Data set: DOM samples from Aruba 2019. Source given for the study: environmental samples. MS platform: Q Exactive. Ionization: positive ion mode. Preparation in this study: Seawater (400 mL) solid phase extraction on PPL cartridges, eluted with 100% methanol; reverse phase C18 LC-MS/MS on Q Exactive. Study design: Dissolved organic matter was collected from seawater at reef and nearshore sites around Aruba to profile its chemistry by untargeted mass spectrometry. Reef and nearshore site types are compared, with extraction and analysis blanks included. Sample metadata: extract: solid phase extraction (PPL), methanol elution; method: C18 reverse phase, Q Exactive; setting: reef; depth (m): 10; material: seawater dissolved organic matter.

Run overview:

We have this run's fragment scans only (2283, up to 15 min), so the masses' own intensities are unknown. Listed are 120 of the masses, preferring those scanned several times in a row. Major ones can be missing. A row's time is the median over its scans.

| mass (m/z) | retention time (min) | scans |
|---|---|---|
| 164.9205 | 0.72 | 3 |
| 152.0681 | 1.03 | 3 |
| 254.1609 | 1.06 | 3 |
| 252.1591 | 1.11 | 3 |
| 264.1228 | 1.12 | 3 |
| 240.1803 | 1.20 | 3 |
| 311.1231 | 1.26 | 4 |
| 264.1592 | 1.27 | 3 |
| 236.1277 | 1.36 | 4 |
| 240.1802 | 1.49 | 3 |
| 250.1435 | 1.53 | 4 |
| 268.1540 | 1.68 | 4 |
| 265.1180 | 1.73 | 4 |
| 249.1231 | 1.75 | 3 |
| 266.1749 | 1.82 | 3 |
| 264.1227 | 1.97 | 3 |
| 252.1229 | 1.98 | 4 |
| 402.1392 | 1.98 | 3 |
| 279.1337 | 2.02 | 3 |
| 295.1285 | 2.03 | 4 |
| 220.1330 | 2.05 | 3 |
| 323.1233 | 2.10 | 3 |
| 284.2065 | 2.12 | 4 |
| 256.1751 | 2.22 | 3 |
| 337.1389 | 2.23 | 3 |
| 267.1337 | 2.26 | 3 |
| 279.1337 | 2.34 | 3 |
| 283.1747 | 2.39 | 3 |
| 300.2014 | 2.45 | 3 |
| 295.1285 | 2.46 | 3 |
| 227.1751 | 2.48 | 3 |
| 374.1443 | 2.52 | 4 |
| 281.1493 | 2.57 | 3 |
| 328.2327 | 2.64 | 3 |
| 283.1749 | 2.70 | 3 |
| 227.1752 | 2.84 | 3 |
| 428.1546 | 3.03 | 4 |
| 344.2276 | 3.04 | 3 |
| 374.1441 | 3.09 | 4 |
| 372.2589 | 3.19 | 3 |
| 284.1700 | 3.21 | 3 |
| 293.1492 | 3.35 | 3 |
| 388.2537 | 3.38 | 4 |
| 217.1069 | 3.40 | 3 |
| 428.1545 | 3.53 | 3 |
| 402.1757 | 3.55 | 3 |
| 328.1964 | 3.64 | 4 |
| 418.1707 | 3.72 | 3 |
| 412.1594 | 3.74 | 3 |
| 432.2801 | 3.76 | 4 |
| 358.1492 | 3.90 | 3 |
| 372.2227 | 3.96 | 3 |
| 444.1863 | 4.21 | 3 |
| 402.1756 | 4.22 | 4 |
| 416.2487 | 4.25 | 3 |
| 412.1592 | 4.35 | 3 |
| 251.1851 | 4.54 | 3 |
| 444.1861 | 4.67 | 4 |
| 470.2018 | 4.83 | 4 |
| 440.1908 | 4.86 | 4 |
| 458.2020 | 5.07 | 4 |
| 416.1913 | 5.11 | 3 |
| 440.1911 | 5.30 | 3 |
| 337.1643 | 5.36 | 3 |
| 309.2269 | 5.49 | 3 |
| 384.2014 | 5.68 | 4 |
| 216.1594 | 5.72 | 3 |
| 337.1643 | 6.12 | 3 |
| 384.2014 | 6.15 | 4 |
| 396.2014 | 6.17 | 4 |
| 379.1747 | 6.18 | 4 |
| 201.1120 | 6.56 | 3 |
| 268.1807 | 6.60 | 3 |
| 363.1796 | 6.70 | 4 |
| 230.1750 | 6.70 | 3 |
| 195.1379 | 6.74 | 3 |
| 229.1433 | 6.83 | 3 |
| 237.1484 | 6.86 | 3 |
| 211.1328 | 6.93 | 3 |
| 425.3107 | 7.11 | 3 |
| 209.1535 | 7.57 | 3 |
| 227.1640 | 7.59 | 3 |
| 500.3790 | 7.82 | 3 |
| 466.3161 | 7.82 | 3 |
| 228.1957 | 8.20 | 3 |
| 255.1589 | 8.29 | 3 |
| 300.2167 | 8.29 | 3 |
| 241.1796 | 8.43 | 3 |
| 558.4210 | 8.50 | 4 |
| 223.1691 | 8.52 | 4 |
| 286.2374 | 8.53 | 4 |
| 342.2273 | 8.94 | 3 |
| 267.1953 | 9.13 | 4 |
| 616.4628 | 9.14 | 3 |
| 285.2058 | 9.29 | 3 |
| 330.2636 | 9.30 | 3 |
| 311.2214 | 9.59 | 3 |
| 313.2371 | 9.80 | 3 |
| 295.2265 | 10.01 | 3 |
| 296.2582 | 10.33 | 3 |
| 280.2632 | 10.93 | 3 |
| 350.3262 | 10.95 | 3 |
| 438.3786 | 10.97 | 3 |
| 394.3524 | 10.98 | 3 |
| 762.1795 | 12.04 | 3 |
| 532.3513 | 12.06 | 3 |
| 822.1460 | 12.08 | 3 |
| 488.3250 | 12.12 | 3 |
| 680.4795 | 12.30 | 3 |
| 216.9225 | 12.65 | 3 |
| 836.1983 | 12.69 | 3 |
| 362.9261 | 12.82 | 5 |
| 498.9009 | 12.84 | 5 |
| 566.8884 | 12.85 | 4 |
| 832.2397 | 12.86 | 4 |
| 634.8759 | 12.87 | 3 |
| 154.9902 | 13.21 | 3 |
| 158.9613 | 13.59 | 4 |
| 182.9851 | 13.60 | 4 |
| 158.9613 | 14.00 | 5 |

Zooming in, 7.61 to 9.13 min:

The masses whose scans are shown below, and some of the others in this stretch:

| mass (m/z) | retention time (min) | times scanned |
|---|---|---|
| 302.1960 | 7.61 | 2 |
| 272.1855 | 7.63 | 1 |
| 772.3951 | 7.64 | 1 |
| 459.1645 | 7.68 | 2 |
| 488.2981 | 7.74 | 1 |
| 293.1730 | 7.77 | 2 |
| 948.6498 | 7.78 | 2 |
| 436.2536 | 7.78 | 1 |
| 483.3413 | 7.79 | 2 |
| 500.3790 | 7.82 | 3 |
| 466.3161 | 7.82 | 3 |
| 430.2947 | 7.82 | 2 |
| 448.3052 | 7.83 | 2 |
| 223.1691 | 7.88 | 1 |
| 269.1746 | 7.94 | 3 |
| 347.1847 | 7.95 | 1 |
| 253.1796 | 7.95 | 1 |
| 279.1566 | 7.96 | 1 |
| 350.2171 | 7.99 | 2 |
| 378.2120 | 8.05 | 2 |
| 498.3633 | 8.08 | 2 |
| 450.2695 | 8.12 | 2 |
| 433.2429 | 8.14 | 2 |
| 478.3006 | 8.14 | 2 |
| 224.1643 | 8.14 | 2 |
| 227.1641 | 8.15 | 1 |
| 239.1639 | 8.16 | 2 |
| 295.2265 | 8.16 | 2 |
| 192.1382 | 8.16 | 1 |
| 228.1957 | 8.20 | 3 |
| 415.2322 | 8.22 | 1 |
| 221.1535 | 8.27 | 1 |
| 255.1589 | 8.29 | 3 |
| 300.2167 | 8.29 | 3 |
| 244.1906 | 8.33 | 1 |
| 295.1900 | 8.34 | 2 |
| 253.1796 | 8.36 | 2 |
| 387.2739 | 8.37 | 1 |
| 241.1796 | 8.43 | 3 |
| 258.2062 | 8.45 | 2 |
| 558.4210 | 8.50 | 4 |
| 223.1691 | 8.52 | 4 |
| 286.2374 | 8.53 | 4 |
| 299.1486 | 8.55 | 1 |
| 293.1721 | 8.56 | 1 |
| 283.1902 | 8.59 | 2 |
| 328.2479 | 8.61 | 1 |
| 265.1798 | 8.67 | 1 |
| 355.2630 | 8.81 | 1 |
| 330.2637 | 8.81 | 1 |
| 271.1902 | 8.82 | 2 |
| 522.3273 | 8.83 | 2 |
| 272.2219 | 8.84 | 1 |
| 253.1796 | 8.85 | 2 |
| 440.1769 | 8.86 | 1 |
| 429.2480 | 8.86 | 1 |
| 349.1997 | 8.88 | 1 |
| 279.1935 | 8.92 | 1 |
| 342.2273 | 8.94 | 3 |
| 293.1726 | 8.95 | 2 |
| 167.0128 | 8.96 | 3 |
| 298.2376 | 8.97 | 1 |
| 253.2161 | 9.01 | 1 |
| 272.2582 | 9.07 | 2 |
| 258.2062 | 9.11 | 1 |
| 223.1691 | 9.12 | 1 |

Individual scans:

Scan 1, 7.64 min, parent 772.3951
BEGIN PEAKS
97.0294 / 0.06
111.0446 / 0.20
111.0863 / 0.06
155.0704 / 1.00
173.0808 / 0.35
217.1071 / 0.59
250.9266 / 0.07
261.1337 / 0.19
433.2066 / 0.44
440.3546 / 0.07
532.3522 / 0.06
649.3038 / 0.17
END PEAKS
Ion C34H62NO18+, likely [M+NH4]+ of C34H58O18; structure open.
Peaks: 97.0294: C5H5O2+; 111.0446: C6H7O2+; 155.0704: C8H11O3+; 173.0808: C8H13O4+; 217.1071: C10H17O5+; 261.1337: C12H21O6+; 433.2066: C20H33O10+

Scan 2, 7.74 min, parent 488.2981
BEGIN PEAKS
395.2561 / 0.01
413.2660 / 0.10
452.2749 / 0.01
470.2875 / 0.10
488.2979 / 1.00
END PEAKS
Likely glycocholic acid, CC(CCC(=O)NCC(=O)O)C1CCC2C3C(O)CC4CC(O)CCC4(C)C3CC(O)C12C or a close isomer (C26H43NO6, [M+Na]+). Class: Steroids and steroid derivatives.
Peaks: 395.2561: C24H36NaO3+ (C2H7NO3 lost); 413.2660: C24H38NaO4+ (C2H5NO2 lost); 470.2875: C26H41NNaO5+ (H2O lost); 488.2979: C26H43NNaO6+ (precursor)
Possible structures for C26H43NO6 [M+Na]+ (probability): glycocholic acid, CC(CCC(=O)NCC(=O)O)C1CCC2C3C(O)CC4CC(O)CCC4(C)C3CC(O)C12C (38%); CC(CCC(=O)NCC(=O)O)C1CCC2C3CC(O)C4CC(O)CCC4(C)C3CC(O)C12C (11%); CC(CCC(=O)NCC(=O)O)C1CCC2C3(O)CCC4CC(O)CCC4(C)C3CC(O)C12C (5%); other (46%)

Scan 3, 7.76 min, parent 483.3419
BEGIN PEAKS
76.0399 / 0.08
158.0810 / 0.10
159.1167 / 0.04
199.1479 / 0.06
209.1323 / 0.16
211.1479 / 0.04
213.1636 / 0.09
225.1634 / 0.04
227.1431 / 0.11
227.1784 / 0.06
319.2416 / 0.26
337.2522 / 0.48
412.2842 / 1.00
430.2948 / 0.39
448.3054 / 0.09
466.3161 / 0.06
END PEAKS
Comes out with scan 2, and the two masses fit one molecule, C26H43NO6, as [M+Na]+ there and [M+NH4]+ here. C26H43NO6, seen as [M+NH4]+. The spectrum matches glycocholic acid, CC(CCC(=O)NCC(=O)O)C1CCC2C3C(O)CC4CC(O)CCC4(C)C3CC(O)C12C (MSI level 2). No standard was run, so an isomer is possible.
Peaks: 76.0399: C2H6NO2+; 158.0810: C7H12NO3+ from *C(C)CCC(=O)NCC(=O)O; 159.1167: C12H15+; 199.1479: C15H19+; 209.1323: C16H17+; 211.1479: C16H19+; 213.1636: C16H21+; 225.1634: C17H21+; 227.1431: C16H19O+; 319.2416: C24H31+; 337.2522: C24H33O+; 412.2842: C26H38NO3+; 430.2948: C26H40NO4+ (2 H2O + NH3 lost)

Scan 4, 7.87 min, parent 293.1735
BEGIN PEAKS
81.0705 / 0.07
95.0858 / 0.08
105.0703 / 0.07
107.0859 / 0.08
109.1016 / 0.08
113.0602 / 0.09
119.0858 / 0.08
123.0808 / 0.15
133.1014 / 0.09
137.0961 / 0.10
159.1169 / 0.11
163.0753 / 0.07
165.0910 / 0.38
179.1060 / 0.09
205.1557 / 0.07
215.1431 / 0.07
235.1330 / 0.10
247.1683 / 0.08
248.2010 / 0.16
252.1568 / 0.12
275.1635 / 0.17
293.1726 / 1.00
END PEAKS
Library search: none. Formula: undetermined. Precursor loses H2O to 275.1635, CH2O2 to 247.1683. Small ions: 159.1169 C12H15+, 137.0961 C9H13O+, 133.1014 C10H13+, 123.0808 C8H11O+, 119.0858 C9H11+, 113.0602 C6H9O2+, 109.1016 C8H13+, 107.0859 C8H11+, 105.0703 C8H9+, 95.0858 C7H11+, 81.0705 C6H9+.

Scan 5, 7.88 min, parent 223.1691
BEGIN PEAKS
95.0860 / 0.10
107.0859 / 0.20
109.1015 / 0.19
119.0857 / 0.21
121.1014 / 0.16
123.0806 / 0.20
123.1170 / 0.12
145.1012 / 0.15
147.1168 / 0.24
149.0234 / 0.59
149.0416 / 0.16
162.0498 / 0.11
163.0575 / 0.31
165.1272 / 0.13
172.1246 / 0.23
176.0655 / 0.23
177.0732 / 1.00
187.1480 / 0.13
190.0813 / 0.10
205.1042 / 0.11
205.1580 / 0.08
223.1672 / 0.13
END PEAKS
Ion C14H23O2+, likely [M+H]+ of C14H22O2; structure open.

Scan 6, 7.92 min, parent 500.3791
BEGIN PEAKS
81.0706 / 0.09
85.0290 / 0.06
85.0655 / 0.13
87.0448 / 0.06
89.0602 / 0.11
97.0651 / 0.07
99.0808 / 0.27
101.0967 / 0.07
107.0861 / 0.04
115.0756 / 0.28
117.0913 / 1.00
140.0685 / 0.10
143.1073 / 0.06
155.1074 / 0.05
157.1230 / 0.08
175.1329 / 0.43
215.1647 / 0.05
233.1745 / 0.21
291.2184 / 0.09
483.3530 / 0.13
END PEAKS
Likely PPG (8), CC(O)COC(C)COC(C)COC(C)COC(C)COC(C)COC(C)COC(C)CO (C24H50O9, [M+NH4]+). Class: Organooxygen compounds.
Peaks: 81.0706: C6H9+; 85.0290: C4H5O2+; 85.0655: C5H9O+; 87.0448: C4H7O2+; 89.0602: C4H9O2+ from *COC(C)CO; 97.0651: C6H9O+; 99.0808: C6H11O+; 101.0967: C6H13O+; 107.0861: C8H11+; 115.0756: C6H11O2+; 117.0913: C6H13O2+; 143.1073: C8H15O2+; 155.1074: C9H15O2+; 157.1230: C9H17O2+; 175.1329: C9H19O3+; 215.1647: C12H23O3+; 233.1745: C12H25O4+; 483.3530: C24H51O9+ (NH3 lost)
Possible structures for C24H50O9 [M+NH4]+ (probability): PPG (8), CC(O)COC(C)COC(C)COC(C)COC(C)COC(C)COC(C)COC(C)CO (73%); OCCCOCCCOCCCOCCCOCCCOCCCOCCCOCCCO (5%); CC(O)COC(C)COC(C)COC(C)COCC(C)OCC(C)OCC(C)OCC(C)O (4%); other (18%)

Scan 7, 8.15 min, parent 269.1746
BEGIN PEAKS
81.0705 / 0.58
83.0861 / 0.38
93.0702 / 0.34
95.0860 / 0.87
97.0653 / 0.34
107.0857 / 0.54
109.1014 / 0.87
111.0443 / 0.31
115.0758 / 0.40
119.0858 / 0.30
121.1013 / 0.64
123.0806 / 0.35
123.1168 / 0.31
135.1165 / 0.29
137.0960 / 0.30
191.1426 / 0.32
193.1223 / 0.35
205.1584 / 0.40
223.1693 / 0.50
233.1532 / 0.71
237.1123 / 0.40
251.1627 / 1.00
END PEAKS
Ion formula C15H25O4+; adduct and structure open.
Peaks: 81.0705: C6H9+; 83.0861: C6H11+; 93.0702: C7H9+; 95.0860: C7H11+; 97.0653: C6H9O+; 107.0857: C8H11+; 109.1014: C8H13+; 111.0443: C6H7O2+; 115.0758: C6H11O2+; 119.0858: C9H11+; 121.1013: C9H13+; 123.0806: C8H11O+; 123.1168: C9H15+; 135.1165: C10H15+; 137.0960: C9H13O+; 191.1426: C13H19O+ (C2H6O3 lost); 193.1223: C12H17O2+ (C3H8O2 lost); 205.1584: C14H21O+ (CH2O2 + H2O lost); 223.1693: C14H23O2+ (CH2O2 lost); 233.1532: C15H21O2+ (2 H2O lost)

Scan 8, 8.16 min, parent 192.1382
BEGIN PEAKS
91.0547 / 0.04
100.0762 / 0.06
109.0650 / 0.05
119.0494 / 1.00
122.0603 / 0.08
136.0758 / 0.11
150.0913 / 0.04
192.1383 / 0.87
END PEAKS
Likely DEET, CCN(CC)C(=O)c1cccc(C)c1 (C12H17NO, [M+H]+). Class: Benzene and substituted derivatives.
Peaks: 91.0547: C7H7+ from *c1cccc(C)c1; 100.0762: C5H10NO+ from *C(=O)N(CC)CC; 109.0650: C7H9O+ (C5H9N lost); 119.0494: C8H7O+ from *C(=O)c1cccc(C)c1; 122.0603: C7H8NO+ (C5H10 lost); 136.0758: C8H10NO+ (C4H8 lost); 150.0913: C9H12NO+ (C3H6 lost); 192.1383: C12H18NO+ (precursor)
Possible structures for C12H17NO [M+H]+ (probability): DEET, CCN(CC)C(=O)c1cccc(C)c1 (70%); other (30%)

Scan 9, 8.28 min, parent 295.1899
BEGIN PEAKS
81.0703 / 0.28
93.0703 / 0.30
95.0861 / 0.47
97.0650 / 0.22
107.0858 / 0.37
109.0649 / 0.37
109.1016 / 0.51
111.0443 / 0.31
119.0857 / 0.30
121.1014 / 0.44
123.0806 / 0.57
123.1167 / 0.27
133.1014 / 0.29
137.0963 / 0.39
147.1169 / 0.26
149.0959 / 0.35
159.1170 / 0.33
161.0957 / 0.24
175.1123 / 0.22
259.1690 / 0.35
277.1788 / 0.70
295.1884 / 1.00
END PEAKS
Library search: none. Formula: undetermined. Precursor loses H2O to 277.1788, 2 H2O to 259.1690. Small ions: 159.1170 C12H15+, 149.0959 C10H13O+, 147.1169 C11H15+, 137.0963 C9H13O+, 133.1014 C10H13+, 123.1167 C9H15+, 123.0806 C8H11O+, 121.1014 C9H13+, 119.0857 C9H11+, 111.0443 C6H7O2+, 109.1016 C8H13+, 109.0649 C7H9O+, 107.0858 C8H11+, 97.0650 C6H9O+, 95.0861 C7H11+, 93.0703 C7H9+, 81.0703 C6H9+.

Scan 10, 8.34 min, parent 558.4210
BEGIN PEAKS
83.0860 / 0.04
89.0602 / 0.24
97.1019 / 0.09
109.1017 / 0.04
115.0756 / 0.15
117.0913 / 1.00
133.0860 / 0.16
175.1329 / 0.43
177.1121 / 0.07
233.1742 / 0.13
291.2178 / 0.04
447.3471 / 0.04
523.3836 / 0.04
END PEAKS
Tentatively PPG (9), CC(O)COC(C)COC(C)COC(C)COC(C)COC(C)COC(C)COC(C)COC(C)CO or a related isomer (C27H56O10, [M+NH4]+).
Peaks: 83.0860: C6H11+; 89.0602: C4H9O2+; 97.1019: C7H13+; 109.1017: C8H13+; 115.0756: C6H11O2+; 117.0913: C6H13O2+; 133.0860: C6H13O3+; 175.1329: C9H19O3+; 177.1121: C8H17O4+; 233.1742: C12H25O4+; 291.2178: C15H31O5+; 523.3836: C27H55O9+ (H2O + NH3 lost)
Possible structures for C27H56O10 [M+NH4]+ (probability): PPG (9), CC(O)COC(C)COC(C)COC(C)COC(C)COC(C)COC(C)COC(C)COC(C)CO (36%); other (64%)

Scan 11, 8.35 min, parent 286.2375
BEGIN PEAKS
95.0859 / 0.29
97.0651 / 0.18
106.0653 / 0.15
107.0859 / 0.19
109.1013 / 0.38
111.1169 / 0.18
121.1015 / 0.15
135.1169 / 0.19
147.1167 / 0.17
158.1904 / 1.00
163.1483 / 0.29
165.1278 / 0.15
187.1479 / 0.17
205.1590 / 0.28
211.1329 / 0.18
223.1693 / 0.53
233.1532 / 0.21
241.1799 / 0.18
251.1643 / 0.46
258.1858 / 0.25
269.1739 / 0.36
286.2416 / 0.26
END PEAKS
Ion formula probably C16H32NO3+.
Peaks: 95.0859: C7H11+; 97.0651: C6H9O+; 106.0653: C7H8N+; 107.0859: C8H11+; 109.1013: C8H13+; 111.1169: C8H15+; 121.1015: C9H13+; 135.1169: C10H15+; 147.1167: C11H15+; 158.1904: C10H24N+; 187.1479: C14H19+; 205.1590: C14H21O+; 223.1693: C14H23O2+; 241.1799: C14H25O3+ (C2H7N lost)

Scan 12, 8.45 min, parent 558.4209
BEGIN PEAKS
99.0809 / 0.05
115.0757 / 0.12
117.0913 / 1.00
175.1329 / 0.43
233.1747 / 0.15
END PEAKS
[M+NH4]+ of C27H56O10; best candidate, uncertain: PPG (9), CC(O)COC(C)COC(C)COC(C)COC(C)COC(C)COC(C)COC(C)COC(C)CO. Class: Organooxygen compounds.
Peaks: 99.0809: C6H11O+; 115.0757: C6H11O2+; 117.0913: C6H13O2+; 175.1329: C9H19O3+; 233.1747: C12H25O4+
Possible structures for C27H56O10 [M+NH4]+ (probability): PPG (9), CC(O)COC(C)COC(C)COC(C)COC(C)COC(C)COC(C)COC(C)COC(C)CO (67%); other (33%)

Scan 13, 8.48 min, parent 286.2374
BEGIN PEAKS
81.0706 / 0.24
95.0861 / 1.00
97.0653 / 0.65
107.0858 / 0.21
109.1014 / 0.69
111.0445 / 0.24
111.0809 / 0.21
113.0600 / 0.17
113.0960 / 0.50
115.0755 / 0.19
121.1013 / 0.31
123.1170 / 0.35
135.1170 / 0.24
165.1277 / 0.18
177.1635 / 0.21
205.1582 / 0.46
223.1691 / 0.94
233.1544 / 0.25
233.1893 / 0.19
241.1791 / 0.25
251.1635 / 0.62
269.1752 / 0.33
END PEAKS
Ion formula probably C16H32NO3+.
Peaks: 81.0706: C6H9+; 95.0861: C7H11+; 97.0653: C6H9O+; 107.0858: C8H11+; 109.1014: C8H13+; 111.0445: C6H7O2+; 111.0809: C7H11O+; 113.0600: C6H9O2+; 113.0960: C7H13O+; 115.0755: C6H11O2+; 121.1013: C9H13+; 123.1170: C9H15+; 135.1170: C10H15+; 177.1635: C13H21+; 205.1582: C14H21O+; 223.1691: C14H23O2+

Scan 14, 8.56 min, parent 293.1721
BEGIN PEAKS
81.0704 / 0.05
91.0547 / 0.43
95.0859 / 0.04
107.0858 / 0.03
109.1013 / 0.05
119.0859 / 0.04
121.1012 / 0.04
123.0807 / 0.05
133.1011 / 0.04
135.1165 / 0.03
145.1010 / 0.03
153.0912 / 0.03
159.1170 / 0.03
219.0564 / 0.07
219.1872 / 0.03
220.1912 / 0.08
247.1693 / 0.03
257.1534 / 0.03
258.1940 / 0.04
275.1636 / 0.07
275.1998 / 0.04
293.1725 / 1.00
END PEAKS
Ion C15H26NaO4+, likely [M+Na]+ of C15H26O4; structure open.
Peaks: 81.0704: C6H9+; 91.0547: C7H7+; 95.0859: C7H11+; 107.0858: C8H11+; 109.1013: C8H13+; 119.0859: C9H11+; 121.1012: C9H13+; 123.0807: C8H11O+; 133.1011: C10H13+; 135.1165: C10H15+; 145.1010: C11H13+; 153.0912: C9H13O2+; 159.1170: C12H15+; 293.1725: C15H26NaO4+ (precursor)

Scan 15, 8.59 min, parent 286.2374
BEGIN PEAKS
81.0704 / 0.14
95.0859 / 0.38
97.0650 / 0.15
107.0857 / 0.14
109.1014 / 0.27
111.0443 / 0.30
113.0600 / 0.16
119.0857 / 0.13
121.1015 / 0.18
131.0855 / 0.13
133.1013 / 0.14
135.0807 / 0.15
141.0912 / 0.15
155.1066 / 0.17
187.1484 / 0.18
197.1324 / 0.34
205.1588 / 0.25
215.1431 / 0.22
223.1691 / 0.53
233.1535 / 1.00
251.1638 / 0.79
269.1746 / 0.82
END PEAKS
Ion formula probably C16H32NO3+. A better scan would help confirm this.
Peaks: 81.0704: C6H9+; 95.0859: C7H11+; 97.0650: C6H9O+; 107.0857: C8H11+; 109.1014: C8H13+; 111.0443: C6H7O2+; 113.0600: C6H9O2+; 119.0857: C9H11+; 121.1015: C9H13+; 131.0855: C10H11+; 133.1013: C10H13+; 135.0807: C9H11O+; 141.0912: C8H13O2+; 155.1066: C9H15O2+; 187.1484: C14H19+; 205.1588: C14H21O+; 223.1691: C14H23O2+

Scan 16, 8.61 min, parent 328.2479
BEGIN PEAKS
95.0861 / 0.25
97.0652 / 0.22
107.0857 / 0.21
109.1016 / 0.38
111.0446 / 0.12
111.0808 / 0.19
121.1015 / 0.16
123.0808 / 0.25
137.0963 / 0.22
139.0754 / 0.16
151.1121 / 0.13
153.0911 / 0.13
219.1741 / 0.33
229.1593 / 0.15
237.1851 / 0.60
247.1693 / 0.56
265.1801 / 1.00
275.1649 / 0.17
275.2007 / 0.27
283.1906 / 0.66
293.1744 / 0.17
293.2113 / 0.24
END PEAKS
Ion C18H34NO4+, likely [M+NH4]+ of C18H30O4; structure open.
Peaks: 95.0861: C7H11+; 97.0652: C6H9O+; 107.0857: C8H11+; 109.1016: C8H13+; 111.0446: C6H7O2+; 111.0808: C7H11O+; 121.1015: C9H13+; 123.0808: C8H11O+; 137.0963: C9H13O+; 139.0754: C8H11O2+; 151.1121: C10H15O+; 153.0911: C9H13O2+; 219.1741: C15H23O+; 229.1593: C16H21O+; 237.1851: C15H25O2+ (C3H9NO2 lost); 247.1693: C16H23O2+; 265.1801: C16H25O3+; 275.2007: C18H27O2+ (2 H2O + NH3 lost); 283.1906: C16H27O4+ (C2H7N lost); 293.2113: C18H29O3+ (H2O + NH3 lost)

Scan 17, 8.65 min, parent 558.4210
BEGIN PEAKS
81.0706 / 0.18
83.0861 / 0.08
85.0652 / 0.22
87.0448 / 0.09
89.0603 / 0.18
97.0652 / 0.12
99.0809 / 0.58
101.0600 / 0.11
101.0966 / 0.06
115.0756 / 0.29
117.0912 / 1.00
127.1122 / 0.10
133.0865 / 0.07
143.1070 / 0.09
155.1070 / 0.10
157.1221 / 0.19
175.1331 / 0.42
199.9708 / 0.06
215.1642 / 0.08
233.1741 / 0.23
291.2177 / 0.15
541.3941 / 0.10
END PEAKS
Tentatively PPG (9), CC(O)COC(C)COC(C)COC(C)COC(C)COC(C)COC(C)COC(C)COC(C)CO or a related isomer (C27H56O10, [M+NH4]+).
Peaks: 81.0706: C6H9+; 83.0861: C6H11+; 85.0652: C5H9O+; 87.0448: C4H7O2+; 89.0603: C4H9O2+; 97.0652: C6H9O+; 99.0809: C6H11O+; 101.0600: C5H9O2+; 101.0966: C6H13O+; 115.0756: C6H11O2+; 117.0912: C6H13O2+; 127.1122: C8H15O+; 133.0865: C6H13O3+; 143.1070: C8H15O2+; 155.1070: C9H15O2+; 157.1221: C9H17O2+; 175.1331: C9H19O3+; 215.1642: C12H23O3+; 233.1741: C12H25O4+; 291.2177: C15H31O5+; 541.3941: C27H57O10+ (NH3 lost)
Possible structures for C27H56O10 [M+NH4]+ (probability): PPG (9), CC(O)COC(C)COC(C)COC(C)COC(C)COC(C)COC(C)COC(C)COC(C)CO (17%); other (83%)

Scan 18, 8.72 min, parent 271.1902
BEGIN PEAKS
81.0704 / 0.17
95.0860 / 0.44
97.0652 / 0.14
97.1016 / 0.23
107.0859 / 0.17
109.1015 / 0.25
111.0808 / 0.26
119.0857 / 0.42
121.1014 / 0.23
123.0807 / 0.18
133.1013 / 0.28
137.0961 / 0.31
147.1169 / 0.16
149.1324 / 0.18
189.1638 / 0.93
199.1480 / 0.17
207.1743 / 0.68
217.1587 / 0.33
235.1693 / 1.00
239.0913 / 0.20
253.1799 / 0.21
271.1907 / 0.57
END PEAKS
Ion C15H27O4+, likely [M+H]+ of C15H26O4; structure open.
Peaks: 81.0704: C6H9+; 95.0860: C7H11+; 97.0652: C6H9O+; 97.1016: C7H13+; 107.0859: C8H11+; 109.1015: C8H13+; 111.0808: C7H11O+; 119.0857: C9H11+; 121.1014: C9H13+; 123.0807: C8H11O+; 133.1013: C10H13+; 137.0961: C9H13O+; 147.1169: C11H15+; 149.1324: C11H17+; 189.1638: C14H21+; 199.1480: C15H19+; 207.1743: C14H23O+ (CH2O2 + H2O lost); 217.1587: C15H21O+ (3 H2O lost); 235.1693: C15H23O2+ (2 H2O lost); 253.1799: C15H25O3+ (H2O lost); 271.1907: C15H27O4+ (precursor)

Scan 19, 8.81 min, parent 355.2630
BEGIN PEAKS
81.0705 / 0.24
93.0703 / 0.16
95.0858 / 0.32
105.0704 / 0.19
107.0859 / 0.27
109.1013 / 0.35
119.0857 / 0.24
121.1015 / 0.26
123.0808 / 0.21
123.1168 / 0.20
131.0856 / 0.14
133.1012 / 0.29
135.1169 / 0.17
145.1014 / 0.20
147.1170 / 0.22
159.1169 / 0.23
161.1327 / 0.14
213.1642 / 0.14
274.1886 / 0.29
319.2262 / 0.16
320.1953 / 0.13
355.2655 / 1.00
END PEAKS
Ion formula C24H35O2+; adduct and structure open.
Peaks: 81.0705: C6H9+; 93.0703: C7H9+; 95.0858: C7H11+; 105.0704: C8H9+; 107.0859: C8H11+; 109.1013: C8H13+; 119.0857: C9H11+; 121.1015: C9H13+; 123.0808: C8H11O+; 123.1168: C9H15+; 131.0856: C10H11+; 133.1012: C10H13+; 135.1169: C10H15+; 145.1014: C11H13+; 147.1170: C11H15+; 159.1169: C12H15+; 161.1327: C12H17+; 213.1642: C16H21+; 355.2655: C24H35O2+ (precursor)
Possible structures for C24H38O4 [M+H-2H2O]+ (probability): Apocholic acid, CC(CCC(=O)O)C1CCC2=C3CCC4CC(O)CCC4(C)C3CC(O)C21C (12%); CC(CCC(=O)O)C1CCC2C3CC(=O)C4CC(O)CCC4(C)C3CCC12C (5%); 7alpha,12alpha-Dihydroxy-5beta-chol-3-en-24-oic Acid, CC(CCC(=O)O)C1CCC2C3C(O)CC4C=CCCC4(C)C3CC(O)C12C (4%); 3a,7k-chenodeoxy-cholic-acid, CC(CCC(=O)O)C1CCC2C3C(=O)CC4CC(O)CCC4(C)C3CCC12C (4%); other (75%)

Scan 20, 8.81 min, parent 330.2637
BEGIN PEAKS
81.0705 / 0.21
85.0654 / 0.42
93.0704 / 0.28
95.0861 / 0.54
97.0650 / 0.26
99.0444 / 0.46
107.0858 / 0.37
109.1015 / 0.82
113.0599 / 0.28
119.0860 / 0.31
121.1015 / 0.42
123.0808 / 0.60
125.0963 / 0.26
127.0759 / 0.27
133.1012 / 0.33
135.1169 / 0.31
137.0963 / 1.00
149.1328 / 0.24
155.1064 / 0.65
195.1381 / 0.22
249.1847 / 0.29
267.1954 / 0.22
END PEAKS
Ion formula probably C18H36NO4+.
Peaks: 81.0705: C6H9+; 85.0654: C5H9O+; 93.0704: C7H9+; 95.0861: C7H11+; 97.0650: C6H9O+; 99.0444: C5H7O2+; 107.0858: C8H11+; 109.1015: C8H13+; 113.0599: C6H9O2+; 119.0860: C9H11+; 121.1015: C9H13+; 123.0808: C8H11O+; 125.0963: C8H13O+; 127.0759: C7H11O2+; 133.1012: C10H13+; 135.1169: C10H15+; 137.0963: C9H13O+; 149.1328: C11H17+; 155.1064: C9H15O2+; 249.1847: C16H25O2+; 267.1954: C16H27O3+

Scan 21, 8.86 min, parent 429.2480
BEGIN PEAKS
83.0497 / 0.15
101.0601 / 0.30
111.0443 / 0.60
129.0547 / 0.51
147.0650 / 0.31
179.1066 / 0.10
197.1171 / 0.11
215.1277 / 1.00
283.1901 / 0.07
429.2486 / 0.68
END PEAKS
Ion formula C22H37O8+; adduct and structure open.
Peaks: 83.0497: C5H7O+; 101.0601: C5H9O2+; 111.0443: C6H7O2+; 129.0547: C6H9O3+; 147.0650: C6H11O4+; 179.1066: C11H15O2+; 197.1171: C11H17O3+; 215.1277: C11H19O4+; 283.1901: C16H27O4+; 429.2486: C22H37O8+ (precursor)

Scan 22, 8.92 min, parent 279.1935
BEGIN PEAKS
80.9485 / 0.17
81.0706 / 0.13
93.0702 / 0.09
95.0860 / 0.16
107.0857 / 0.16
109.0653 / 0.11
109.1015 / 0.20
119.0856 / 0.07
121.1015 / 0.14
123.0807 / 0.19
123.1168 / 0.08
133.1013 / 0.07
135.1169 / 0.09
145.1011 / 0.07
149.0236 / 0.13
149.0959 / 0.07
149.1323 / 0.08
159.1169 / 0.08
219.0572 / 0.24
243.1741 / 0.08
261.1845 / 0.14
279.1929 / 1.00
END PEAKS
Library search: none. Formula: undetermined. Precursor loses H2O to 261.1845. Small ions: 149.1323 C11H17+, 149.0959 C10H13O+, 145.1011 C11H13+, 123.1168 C9H15+, 109.1015 C8H13+, 95.0860 C7H11+.

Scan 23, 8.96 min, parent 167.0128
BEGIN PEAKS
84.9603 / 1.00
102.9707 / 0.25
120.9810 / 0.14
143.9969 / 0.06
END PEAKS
Reads as inorganic or metal-containing ion.

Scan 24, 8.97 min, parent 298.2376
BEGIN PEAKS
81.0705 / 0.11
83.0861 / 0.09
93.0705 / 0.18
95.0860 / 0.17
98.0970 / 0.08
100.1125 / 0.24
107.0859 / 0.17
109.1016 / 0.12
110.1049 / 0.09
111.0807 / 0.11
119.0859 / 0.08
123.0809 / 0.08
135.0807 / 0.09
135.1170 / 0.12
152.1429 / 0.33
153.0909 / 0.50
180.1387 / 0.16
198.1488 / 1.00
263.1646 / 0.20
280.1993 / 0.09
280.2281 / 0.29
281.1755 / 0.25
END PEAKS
Ion formula C17H32NO3+; adduct and structure open.
Peaks: 81.0705: C6H9+; 83.0861: C6H11+; 93.0705: C7H9+; 95.0860: C7H11+; 98.0970: C6H12N+; 100.1125: C6H14N+; 107.0859: C8H11+; 109.1016: C8H13+; 111.0807: C7H11O+; 119.0859: C9H11+; 123.0809: C8H11O+; 135.0807: C9H11O+; 135.1170: C10H15+; 152.1429: C10H18N+; 153.0909: C9H13O2+; 180.1387: C11H18NO+; 198.1488: C11H20NO2+; 280.2281: C17H30NO2+ (H2O lost)

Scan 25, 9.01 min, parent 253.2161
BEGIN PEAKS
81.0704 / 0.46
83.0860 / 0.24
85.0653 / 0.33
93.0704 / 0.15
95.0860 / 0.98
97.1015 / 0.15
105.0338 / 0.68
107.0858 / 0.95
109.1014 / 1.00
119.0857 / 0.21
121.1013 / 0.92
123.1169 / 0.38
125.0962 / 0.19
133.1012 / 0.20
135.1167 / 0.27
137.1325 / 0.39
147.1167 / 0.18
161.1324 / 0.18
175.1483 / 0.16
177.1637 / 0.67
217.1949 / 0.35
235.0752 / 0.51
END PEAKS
Ion formula C16H29O2+; adduct and structure open.
Peaks: 81.0704: C6H9+; 83.0860: C6H11+; 85.0653: C5H9O+; 93.0704: C7H9+; 95.0860: C7H11+; 97.1015: C7H13+; 107.0858: C8H11+; 109.1014: C8H13+; 119.0857: C9H11+; 121.1013: C9H13+; 123.1169: C9H15+; 125.0962: C8H13O+; 133.1012: C10H13+; 135.1167: C10H15+; 137.1325: C10H17+; 175.1483: C13H19+; 177.1637: C13H21+ (C3H8O2 lost); 217.1949: C16H25+ (2 H2O lost)

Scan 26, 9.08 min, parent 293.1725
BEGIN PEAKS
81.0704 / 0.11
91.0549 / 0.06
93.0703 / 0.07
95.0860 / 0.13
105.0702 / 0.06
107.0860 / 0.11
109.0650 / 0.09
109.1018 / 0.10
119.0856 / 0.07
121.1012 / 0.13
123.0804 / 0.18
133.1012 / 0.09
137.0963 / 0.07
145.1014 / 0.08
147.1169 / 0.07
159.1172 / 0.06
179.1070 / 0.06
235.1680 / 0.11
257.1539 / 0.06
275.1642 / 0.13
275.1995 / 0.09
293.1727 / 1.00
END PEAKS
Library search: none. Formula: undetermined. Small ions: 137.0963 C9H13O+, 123.0804 C8H11O+, 121.1012 C9H13+, 109.1018 C8H13+, 109.0650 C7H9O+, 107.0860 C8H11+, 95.0860 C7H11+, 93.0703 C7H9+, 81.0704 C6H9+.

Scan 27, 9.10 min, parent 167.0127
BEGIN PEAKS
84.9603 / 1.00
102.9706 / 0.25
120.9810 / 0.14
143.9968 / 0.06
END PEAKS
Reads as inorganic or metal-containing ion.

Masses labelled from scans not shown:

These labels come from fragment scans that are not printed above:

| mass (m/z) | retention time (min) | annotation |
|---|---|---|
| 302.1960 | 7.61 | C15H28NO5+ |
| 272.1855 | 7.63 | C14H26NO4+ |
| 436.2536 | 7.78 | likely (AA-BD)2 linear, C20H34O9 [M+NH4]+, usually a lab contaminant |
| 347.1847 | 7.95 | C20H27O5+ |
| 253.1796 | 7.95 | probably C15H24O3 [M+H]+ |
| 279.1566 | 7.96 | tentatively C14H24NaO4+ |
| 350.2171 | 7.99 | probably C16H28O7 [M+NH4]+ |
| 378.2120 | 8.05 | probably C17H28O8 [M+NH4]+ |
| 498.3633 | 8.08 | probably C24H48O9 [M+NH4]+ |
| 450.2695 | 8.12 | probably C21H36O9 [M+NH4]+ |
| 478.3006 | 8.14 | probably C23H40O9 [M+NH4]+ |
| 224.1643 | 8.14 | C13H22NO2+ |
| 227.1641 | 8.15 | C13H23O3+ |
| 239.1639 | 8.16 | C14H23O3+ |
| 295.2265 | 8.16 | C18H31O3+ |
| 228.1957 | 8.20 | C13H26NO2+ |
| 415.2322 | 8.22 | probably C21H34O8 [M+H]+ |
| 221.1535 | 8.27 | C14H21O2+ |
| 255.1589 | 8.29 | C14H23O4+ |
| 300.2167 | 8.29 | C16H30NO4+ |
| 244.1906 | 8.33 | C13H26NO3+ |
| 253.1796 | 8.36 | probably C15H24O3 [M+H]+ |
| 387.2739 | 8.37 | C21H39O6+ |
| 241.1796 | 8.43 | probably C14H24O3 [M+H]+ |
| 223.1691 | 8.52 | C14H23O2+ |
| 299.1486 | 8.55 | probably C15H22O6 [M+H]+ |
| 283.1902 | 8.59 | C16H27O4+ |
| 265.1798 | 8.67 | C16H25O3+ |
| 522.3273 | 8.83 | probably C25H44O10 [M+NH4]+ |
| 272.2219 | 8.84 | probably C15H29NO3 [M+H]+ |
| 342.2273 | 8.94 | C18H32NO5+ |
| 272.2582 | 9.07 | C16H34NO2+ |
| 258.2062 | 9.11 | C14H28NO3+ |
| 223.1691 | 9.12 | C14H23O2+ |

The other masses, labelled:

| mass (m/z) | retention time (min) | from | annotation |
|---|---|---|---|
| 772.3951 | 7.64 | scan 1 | probably C34H58O18 [M+NH4]+ |
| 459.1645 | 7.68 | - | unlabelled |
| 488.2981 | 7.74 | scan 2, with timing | probably [M+Na]+ of the molecule that gives 483.3413 (putatively glycocholic acid) |
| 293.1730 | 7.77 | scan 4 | unlabelled |
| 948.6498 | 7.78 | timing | probably [2M+NH4]+ of the molecule that gives 483.3413 (putatively glycocholic acid) |
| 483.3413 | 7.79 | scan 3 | putatively glycocholic acid, C26H43NO6 [M+NH4]+ |
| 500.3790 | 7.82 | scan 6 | likely PPG (8), C24H50O9 [M+NH4]+, usually a lab contaminant |
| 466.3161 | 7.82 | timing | probably [M+H]+ of the molecule that gives 483.3413 (putatively glycocholic acid) |
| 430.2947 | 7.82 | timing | probably [M+H-2H2O]+ of the molecule that gives 483.3413 (putatively glycocholic acid) |
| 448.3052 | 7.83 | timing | probably [M+H-H2O]+ of the molecule that gives 483.3413 (putatively glycocholic acid) |
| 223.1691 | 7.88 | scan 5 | probably C14H22O2 [M+H]+ |
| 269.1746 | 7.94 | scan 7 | C15H25O4+ |
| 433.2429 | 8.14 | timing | probably [M+H]+ of the molecule that gives 450.2695 (C21H36O9) |
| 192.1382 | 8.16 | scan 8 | likely DEET, C12H17NO [M+H]+ |
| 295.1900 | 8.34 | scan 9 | unlabelled |
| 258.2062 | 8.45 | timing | probably [M+NH4]+ of the molecule that gives 241.1796 (C14H24O3) |
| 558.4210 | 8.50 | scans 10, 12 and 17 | tentatively PPG (9) or an isomer, C27H56O10 [M+NH4]+, usually a lab contaminant |
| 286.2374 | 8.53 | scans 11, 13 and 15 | tentatively C16H32NO3+ |
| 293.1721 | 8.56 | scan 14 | probably C15H26O4 [M+Na]+ |
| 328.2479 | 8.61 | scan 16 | probably C18H30O4 [M+NH4]+ |
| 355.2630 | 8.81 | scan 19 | C24H35O2+ |
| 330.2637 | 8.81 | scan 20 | tentatively C18H36NO4+ |
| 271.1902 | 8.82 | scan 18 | probably C15H26O4 [M+H]+ |
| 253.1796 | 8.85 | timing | probably [M+H-H2O]+ of the molecule that gives 271.1902 (C15H26O4) |
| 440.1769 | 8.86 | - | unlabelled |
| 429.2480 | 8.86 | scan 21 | C22H37O8+ |
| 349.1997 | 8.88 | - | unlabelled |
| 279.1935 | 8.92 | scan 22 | unlabelled |
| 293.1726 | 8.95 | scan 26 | unlabelled |
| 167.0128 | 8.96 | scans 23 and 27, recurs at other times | probably an inorganic or metal-containing ion (perhaps background, or a peak's tail) |
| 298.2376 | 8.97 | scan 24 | C17H32NO3+ |
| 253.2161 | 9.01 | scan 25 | C16H29O2+ |

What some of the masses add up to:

- At 7.79 min, 6 masses probably come from one molecule, putatively glycocholic acid (C26H43NO6): 483.3413 [M+NH4]+, 466.3161 [M+H]+, 488.2981 [M+Na]+, 448.3052 [M+H-H2O]+, 430.2947 [M+H-2H2O]+ and 948.6498 [2M+NH4]+.
- At 8.12 min, 2 masses probably come from one molecule, C21H36O9: 450.2695 [M+NH4]+ and 433.2429 [M+H]+.
- At 8.43 min, 2 masses probably come from one molecule, C14H24O3: 241.1796 [M+H]+ and 258.2062 [M+NH4]+.
- At 8.82 min, 2 masses probably come from one molecule, C15H26O4: 271.1902 [M+H]+ and 253.1796 [M+H-H2O]+.